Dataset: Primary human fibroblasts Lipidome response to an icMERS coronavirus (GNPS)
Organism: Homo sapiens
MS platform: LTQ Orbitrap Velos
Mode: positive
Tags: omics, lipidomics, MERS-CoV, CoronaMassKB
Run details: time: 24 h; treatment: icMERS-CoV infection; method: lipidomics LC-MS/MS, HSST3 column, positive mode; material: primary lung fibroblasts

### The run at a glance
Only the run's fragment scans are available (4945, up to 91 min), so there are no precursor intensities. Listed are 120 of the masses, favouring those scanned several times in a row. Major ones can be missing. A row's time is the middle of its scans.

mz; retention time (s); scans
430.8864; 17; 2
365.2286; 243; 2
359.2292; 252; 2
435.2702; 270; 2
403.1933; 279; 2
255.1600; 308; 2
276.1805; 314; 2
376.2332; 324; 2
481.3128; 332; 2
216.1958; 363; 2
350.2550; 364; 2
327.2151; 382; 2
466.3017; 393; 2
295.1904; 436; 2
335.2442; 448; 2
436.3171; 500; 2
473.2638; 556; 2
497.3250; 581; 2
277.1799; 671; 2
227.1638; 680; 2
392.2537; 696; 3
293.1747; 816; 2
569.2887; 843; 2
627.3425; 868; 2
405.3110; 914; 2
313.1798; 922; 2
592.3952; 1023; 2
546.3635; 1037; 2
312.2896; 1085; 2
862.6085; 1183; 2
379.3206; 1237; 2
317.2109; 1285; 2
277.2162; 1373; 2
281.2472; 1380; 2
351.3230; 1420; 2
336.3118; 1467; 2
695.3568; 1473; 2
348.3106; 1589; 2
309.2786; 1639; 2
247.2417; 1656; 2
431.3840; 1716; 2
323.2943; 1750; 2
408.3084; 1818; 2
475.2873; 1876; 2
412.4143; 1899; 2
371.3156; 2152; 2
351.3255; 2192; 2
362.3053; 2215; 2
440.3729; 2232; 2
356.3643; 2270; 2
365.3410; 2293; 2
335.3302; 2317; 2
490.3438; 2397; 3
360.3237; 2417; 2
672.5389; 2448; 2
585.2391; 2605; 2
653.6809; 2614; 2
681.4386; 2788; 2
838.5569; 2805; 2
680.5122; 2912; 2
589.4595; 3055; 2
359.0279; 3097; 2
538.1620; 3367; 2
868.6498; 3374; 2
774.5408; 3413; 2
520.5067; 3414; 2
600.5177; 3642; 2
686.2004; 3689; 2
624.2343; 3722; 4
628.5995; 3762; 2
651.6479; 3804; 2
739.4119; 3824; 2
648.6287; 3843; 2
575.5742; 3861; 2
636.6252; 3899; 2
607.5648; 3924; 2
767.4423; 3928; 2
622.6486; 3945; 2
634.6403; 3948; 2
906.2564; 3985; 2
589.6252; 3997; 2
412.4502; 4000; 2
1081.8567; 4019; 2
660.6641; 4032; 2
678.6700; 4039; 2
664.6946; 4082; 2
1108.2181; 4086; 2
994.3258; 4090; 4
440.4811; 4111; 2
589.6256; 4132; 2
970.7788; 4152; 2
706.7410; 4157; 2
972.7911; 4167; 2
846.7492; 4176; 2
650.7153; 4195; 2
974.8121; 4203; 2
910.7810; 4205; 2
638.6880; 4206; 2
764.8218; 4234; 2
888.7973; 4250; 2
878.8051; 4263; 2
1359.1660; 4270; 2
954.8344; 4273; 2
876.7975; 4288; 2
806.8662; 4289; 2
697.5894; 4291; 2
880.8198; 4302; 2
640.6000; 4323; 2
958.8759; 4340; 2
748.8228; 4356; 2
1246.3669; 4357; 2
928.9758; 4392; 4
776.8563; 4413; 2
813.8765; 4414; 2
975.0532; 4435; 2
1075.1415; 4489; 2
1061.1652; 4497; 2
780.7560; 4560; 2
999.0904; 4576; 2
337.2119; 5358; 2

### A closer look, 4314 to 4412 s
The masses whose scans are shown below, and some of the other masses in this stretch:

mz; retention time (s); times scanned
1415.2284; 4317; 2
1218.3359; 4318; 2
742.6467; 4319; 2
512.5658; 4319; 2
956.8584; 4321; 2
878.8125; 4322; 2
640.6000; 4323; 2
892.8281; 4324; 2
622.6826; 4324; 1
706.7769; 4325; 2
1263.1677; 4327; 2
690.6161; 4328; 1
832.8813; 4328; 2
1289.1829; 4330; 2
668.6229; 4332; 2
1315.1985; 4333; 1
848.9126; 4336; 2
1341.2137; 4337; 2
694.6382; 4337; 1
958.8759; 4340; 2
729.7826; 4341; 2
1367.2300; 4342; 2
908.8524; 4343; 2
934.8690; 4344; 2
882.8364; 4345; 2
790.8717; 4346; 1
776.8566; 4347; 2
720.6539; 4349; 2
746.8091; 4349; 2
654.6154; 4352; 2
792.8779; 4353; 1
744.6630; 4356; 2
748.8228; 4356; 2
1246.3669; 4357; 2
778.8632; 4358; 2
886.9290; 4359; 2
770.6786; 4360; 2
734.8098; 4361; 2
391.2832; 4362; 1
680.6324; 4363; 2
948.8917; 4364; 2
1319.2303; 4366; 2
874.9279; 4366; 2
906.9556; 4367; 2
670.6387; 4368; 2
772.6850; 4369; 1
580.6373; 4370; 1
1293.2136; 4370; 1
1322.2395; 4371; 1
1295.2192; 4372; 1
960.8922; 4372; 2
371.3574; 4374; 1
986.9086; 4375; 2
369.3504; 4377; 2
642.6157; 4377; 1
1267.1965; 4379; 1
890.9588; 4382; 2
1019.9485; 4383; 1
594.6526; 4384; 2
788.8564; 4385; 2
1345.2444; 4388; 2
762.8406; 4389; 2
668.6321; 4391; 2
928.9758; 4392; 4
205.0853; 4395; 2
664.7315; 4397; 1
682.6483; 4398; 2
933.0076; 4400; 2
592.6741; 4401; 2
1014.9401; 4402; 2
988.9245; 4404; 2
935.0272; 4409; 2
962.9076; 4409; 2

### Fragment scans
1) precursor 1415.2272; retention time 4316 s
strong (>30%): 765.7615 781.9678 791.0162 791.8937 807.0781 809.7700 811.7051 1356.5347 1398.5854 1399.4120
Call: Tentative composition C98H160NO4+. Another ion of the same compound would help confirm this. Much of the strong signal is not assigned to this ion.

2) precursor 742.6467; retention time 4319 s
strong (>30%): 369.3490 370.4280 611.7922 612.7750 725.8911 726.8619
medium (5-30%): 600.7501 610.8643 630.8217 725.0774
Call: Tentative composition C51H84NO2+.

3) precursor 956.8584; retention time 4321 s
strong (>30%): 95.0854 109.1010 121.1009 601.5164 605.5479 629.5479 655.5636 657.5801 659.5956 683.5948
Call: triacylglycerol; TG 58:4; C61H110O6; [M+NH4]+.
Peak assignments:
  95.0854 C7H11+
  109.1010 C8H13+
  121.1009 C9H13+
  601.5164 C39H69O4+
  605.5479 C39H73O4+
  629.5479 C41H73O4+
  655.5636 C43H75O4+
  657.5801 C43H77O4+
  659.5956 C43H79O4+
  683.5948 C45H79O4+

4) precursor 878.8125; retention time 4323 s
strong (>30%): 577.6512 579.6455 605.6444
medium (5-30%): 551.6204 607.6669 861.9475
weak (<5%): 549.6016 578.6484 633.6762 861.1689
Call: The ion is C55H108NO6+. Likely class: Glycerolipids. This scan alone may not settle the call.
Peak assignments:
  579.6455 C40H83O+

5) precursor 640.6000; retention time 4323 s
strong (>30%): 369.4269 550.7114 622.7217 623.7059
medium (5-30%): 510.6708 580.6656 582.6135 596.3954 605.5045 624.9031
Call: Tentative composition C43H78NO2+. This scan alone may not settle the call.

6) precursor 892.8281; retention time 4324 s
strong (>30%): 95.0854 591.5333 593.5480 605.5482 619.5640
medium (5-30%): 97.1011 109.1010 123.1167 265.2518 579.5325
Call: triacylglycerol; TG 53:1; C56H106O6; [M+NH4]+.
Peak assignments:
  95.0854 C7H11+
  97.1011 C7H13+
  109.1010 C8H13+
  123.1167 C9H15+
  265.2518 C18H33O+
  579.5325 C37H71O4+
  591.5333 C38H71O4+
  593.5480 C38H73O4+
  605.5482 C39H73O4+
  619.5640 C40H75O4+

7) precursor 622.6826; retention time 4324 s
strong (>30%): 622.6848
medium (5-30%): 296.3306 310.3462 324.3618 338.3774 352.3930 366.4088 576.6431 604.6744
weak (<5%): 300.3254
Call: Ion C42H88NO+, likely [M+H]+ of C42H87NO; structure open.
Peak assignments:
  296.3306 C20H42N+
  300.3254 C19H42NO+
  310.3462 C21H44N+
  324.3618 C22H46N+
  338.3774 C23H48N+
  352.3930 C24H50N+
  366.4088 C25H52N+
  576.6431 C40H82N+ (C2H6O lost)
  604.6744 C42H86N+ (H2O lost)
  622.6848 precursor

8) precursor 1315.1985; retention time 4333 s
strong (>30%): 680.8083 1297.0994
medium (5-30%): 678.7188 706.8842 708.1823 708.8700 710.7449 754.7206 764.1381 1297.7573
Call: Tentative composition C90H156NO4+. Another ion of the same compound would help confirm this. Much of the strong signal is not assigned to this ion.

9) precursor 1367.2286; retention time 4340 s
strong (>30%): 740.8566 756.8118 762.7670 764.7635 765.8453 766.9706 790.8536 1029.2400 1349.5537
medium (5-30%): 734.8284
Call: Tentative composition C94H160NO4+. Another ion of the same compound would help confirm this. Much of the strong signal is not assigned to this ion.

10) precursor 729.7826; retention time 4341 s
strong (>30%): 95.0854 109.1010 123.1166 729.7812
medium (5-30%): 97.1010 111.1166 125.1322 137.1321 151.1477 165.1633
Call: Candidate ion formulas, none certain: C51H101O+, score 0.75. Top candidate: [M+H]+ of C51H100O. Under C51H101O+: fragment formulas: 165.1633 C12H21+, 151.1477 C11H19+, 137.1321 C10H17+, 125.1322 C9H17+, 123.1166 C9H15+, 111.1166 C8H15+, 109.1010 C8H13+, 97.1010 C7H13+, 95.0854 C7H11+. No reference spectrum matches.

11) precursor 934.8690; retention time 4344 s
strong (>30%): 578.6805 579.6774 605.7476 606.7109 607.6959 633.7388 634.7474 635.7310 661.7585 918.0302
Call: Tentative composition C59H114NO6+. The selected precursor is its M+2 isotope peak.

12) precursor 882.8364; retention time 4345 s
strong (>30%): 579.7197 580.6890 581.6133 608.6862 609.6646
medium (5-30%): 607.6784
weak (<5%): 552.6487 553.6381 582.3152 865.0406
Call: Tentative composition C55H110NO6+. The selected precursor is its M+2 isotope peak.

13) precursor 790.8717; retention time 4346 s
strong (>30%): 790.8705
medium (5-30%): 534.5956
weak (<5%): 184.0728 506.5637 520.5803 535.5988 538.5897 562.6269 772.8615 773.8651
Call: Tentatively N,N-dioctadecyloctadecan-1-amine oxide, CCCCCCCCCCCCCCCCCC[N+]([O-])(CCCCCCCCCCCCCCCCCC)CCCCCCCCCCCCCCCCCC or a related isomer (C54H111NO, [M+H]+).
Peak assignments:
  506.5637 C35H72N+
  520.5803 C36H74N+
  534.5956 C37H76N+
  538.5897 C36H76NO+
  562.6269 C39H80N+
  772.8615 C54H110N+ (H2O lost)
  790.8705 precursor

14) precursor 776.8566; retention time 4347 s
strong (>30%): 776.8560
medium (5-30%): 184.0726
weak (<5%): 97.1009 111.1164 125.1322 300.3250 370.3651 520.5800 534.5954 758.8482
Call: Neutral losses: H2O to 758.8482. Fragments with one fitting formula: 125.1322 C9H17+, 111.1164 C8H15+, 97.1009 C7H13+. No confident formula. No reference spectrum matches.

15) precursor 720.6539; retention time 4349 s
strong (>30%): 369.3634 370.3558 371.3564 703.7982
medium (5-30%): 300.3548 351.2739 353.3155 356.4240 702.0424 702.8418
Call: Tentative composition C45H86NO5+. This scan alone may not settle the call.

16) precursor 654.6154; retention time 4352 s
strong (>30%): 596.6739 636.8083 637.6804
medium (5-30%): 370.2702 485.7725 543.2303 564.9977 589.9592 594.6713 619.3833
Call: Tentative composition C44H80NO2+. This scan alone may not settle the call.

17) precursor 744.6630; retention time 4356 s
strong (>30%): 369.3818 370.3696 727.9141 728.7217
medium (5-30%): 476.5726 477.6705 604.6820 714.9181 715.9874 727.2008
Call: Tentative composition C51H86NO2+.

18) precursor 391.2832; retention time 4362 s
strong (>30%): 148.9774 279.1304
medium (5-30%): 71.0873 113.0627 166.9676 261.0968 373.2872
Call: Tentative composition C22H40NaO4+. This scan alone may not settle the call. Much of the strong signal is not assigned to this ion.

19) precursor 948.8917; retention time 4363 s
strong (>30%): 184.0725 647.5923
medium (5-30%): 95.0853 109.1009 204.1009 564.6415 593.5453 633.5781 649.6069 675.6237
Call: Level 3: TG 57:1 | C60H114O6 | [M+NH4]+.
Peak assignments:
  95.0853 C7H11+
  109.1009 C8H13+
  204.1009 C12H14NO2+
  564.6415 C39H82N+
  593.5453 C38H73O4+
  633.5781 C41H77O4+
  647.5923 C42H79O4+
  649.6069 C42H81O4+
  675.6237 C44H83O4+

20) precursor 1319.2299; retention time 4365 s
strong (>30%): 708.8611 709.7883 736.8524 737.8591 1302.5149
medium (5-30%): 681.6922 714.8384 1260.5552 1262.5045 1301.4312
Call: Tentative composition C90H160NO4+. Another ion of the same compound would help confirm this. Much of the strong signal is not assigned to this ion.

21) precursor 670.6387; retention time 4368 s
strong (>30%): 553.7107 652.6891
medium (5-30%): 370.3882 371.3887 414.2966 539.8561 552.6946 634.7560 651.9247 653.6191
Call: Reads as inorganic or metal-containing ion. This scan alone may not settle the call.

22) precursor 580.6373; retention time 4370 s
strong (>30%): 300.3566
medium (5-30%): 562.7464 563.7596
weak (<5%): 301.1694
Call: Tentative composition C39H82NO+. This scan alone may not settle the call.

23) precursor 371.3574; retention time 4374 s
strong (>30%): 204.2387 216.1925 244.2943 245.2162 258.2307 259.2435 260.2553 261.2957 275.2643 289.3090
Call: Tentative composition C27H45+. The selected precursor is its M+2 isotope peak.

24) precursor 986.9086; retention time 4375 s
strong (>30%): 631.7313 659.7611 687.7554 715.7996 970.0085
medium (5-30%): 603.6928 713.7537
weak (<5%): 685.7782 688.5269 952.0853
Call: Tentative composition C63H120NO6+.

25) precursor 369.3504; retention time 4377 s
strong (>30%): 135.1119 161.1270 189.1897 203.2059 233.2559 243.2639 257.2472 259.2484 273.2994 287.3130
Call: The ion is C27H45+. This scan alone may not settle the call. Much of the strong signal is not assigned to this ion.

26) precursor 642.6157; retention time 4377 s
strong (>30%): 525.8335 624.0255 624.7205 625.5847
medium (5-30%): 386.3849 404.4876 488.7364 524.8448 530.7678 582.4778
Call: Tentative composition C43H80NO2+. This scan alone may not settle the call.

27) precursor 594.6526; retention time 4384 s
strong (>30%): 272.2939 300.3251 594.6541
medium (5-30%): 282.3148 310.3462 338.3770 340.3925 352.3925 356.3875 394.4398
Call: The ion is C40H84NO+. Likely class: Organonitrogen compounds.
Peak assignments:
  272.2939 C17H38NO+
  282.3148 C19H40N+
  300.3251 C19H42NO+
  310.3462 C21H44N+
  338.3770 C23H48N+
  340.3925 C23H50N+
  352.3925 C24H50N+
  356.3875 C23H50NO+
  394.4398 C27H56N+
  594.6541 precursor

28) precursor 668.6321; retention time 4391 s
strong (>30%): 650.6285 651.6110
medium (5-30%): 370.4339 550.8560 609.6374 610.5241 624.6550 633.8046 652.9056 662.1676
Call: Tentative composition C45H82NO2+.

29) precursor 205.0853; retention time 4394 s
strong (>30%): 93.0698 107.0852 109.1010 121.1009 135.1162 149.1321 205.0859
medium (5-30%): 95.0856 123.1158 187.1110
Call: The ion is C12H13O3+.

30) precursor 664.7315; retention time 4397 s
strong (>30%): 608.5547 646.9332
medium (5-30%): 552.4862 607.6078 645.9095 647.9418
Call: Reads as inorganic or metal-containing ion.

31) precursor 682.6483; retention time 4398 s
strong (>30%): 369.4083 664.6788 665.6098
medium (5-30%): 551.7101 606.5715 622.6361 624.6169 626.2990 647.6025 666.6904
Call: Tentative composition C46H84NO2+. This scan alone may not settle the call.

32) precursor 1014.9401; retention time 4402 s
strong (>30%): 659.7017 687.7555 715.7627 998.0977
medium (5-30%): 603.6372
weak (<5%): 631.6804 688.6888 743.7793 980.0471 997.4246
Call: Tentative composition C65H124NO6+.
Peak assignments:
  603.6372 C42H83O+
  659.7017 C46H91O+
  715.7627 C50H99O+

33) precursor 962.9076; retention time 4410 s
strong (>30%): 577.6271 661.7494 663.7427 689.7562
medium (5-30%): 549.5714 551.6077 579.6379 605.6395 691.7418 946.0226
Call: Tentative composition C61H120NO6+.
Peak assignments:
  551.6077 C38H79O+
  577.6271 C40H81O+
  579.6379 C40H83O+
  689.7562 C48H97O+

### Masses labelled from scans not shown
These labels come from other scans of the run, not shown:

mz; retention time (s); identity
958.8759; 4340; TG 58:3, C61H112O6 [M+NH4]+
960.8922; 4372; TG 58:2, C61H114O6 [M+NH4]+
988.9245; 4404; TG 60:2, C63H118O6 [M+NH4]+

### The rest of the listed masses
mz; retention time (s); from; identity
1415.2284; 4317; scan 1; tentatively C98H160NO4+ (the spectrum may be mixed)
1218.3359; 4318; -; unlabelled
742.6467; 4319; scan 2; tentatively C51H84NO2+
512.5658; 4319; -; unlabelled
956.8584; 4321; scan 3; TG 58:4, C61H110O6 [M+NH4]+
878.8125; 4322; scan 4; probably C55H108NO6+
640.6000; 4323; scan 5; tentatively C43H78NO2+
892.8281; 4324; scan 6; TG 53:1, C56H106O6 [M+NH4]+
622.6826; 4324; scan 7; probably C42H87NO [M+H]+
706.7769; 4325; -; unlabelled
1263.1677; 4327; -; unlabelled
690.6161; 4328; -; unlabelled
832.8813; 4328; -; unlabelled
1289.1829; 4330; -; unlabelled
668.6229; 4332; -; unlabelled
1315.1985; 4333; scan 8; tentatively C90H156NO4+ (the spectrum may be mixed)
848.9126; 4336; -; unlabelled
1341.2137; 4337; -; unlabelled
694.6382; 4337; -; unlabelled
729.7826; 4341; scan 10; unlabelled
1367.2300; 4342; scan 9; tentatively C94H160NO4+ (the spectrum may be mixed)
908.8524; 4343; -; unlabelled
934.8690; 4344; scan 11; perhaps an isotope peak of C59H114NO6+
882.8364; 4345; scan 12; perhaps an isotope peak of C55H110NO6+
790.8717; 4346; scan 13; tentatively N,N-dioctadecyloctadecan-1-amine oxide or an isomer, C54H111NO [M+H]+, usually a lab contaminant
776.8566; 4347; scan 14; unlabelled
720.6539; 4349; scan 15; tentatively C45H86NO5+
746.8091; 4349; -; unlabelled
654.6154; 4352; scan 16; tentatively C44H80NO2+
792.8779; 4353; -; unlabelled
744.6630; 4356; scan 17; tentatively C51H86NO2+
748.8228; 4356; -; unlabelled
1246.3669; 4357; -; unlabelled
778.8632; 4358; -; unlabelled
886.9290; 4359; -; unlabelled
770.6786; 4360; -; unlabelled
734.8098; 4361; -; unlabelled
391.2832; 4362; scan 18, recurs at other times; tentatively C22H40NaO4+ (the spectrum may be mixed) (perhaps background, or a peak's tail)
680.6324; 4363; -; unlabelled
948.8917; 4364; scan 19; TG 57:1, C60H114O6 [M+NH4]+
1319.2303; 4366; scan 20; tentatively C90H160NO4+ (the spectrum may be mixed)
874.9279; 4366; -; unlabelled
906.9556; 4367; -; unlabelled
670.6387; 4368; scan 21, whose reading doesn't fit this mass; unlabelled
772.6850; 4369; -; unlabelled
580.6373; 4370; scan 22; tentatively C39H82NO+
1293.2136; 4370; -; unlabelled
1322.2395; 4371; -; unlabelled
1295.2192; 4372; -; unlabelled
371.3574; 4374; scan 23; perhaps an isotope peak of C27H45+
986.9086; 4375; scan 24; tentatively C63H120NO6+
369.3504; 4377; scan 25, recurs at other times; probably C27H45+ (the spectrum may be mixed) (perhaps background, or a peak's tail)
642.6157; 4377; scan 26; tentatively C43H80NO2+
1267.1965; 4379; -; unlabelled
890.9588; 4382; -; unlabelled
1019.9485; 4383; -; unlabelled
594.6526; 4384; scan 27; C40H84NO+
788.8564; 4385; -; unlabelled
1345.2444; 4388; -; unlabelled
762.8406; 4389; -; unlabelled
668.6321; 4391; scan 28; tentatively C45H82NO2+
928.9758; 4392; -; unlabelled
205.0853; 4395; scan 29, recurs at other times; probably C12H13O3+ (perhaps background, or a peak's tail)
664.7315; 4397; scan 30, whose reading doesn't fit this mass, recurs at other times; unlabelled (perhaps background, or a peak's tail)
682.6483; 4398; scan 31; tentatively C46H84NO2+
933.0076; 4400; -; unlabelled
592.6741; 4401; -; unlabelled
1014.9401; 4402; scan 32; tentatively C65H124NO6+
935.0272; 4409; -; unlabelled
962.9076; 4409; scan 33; tentatively C61H120NO6+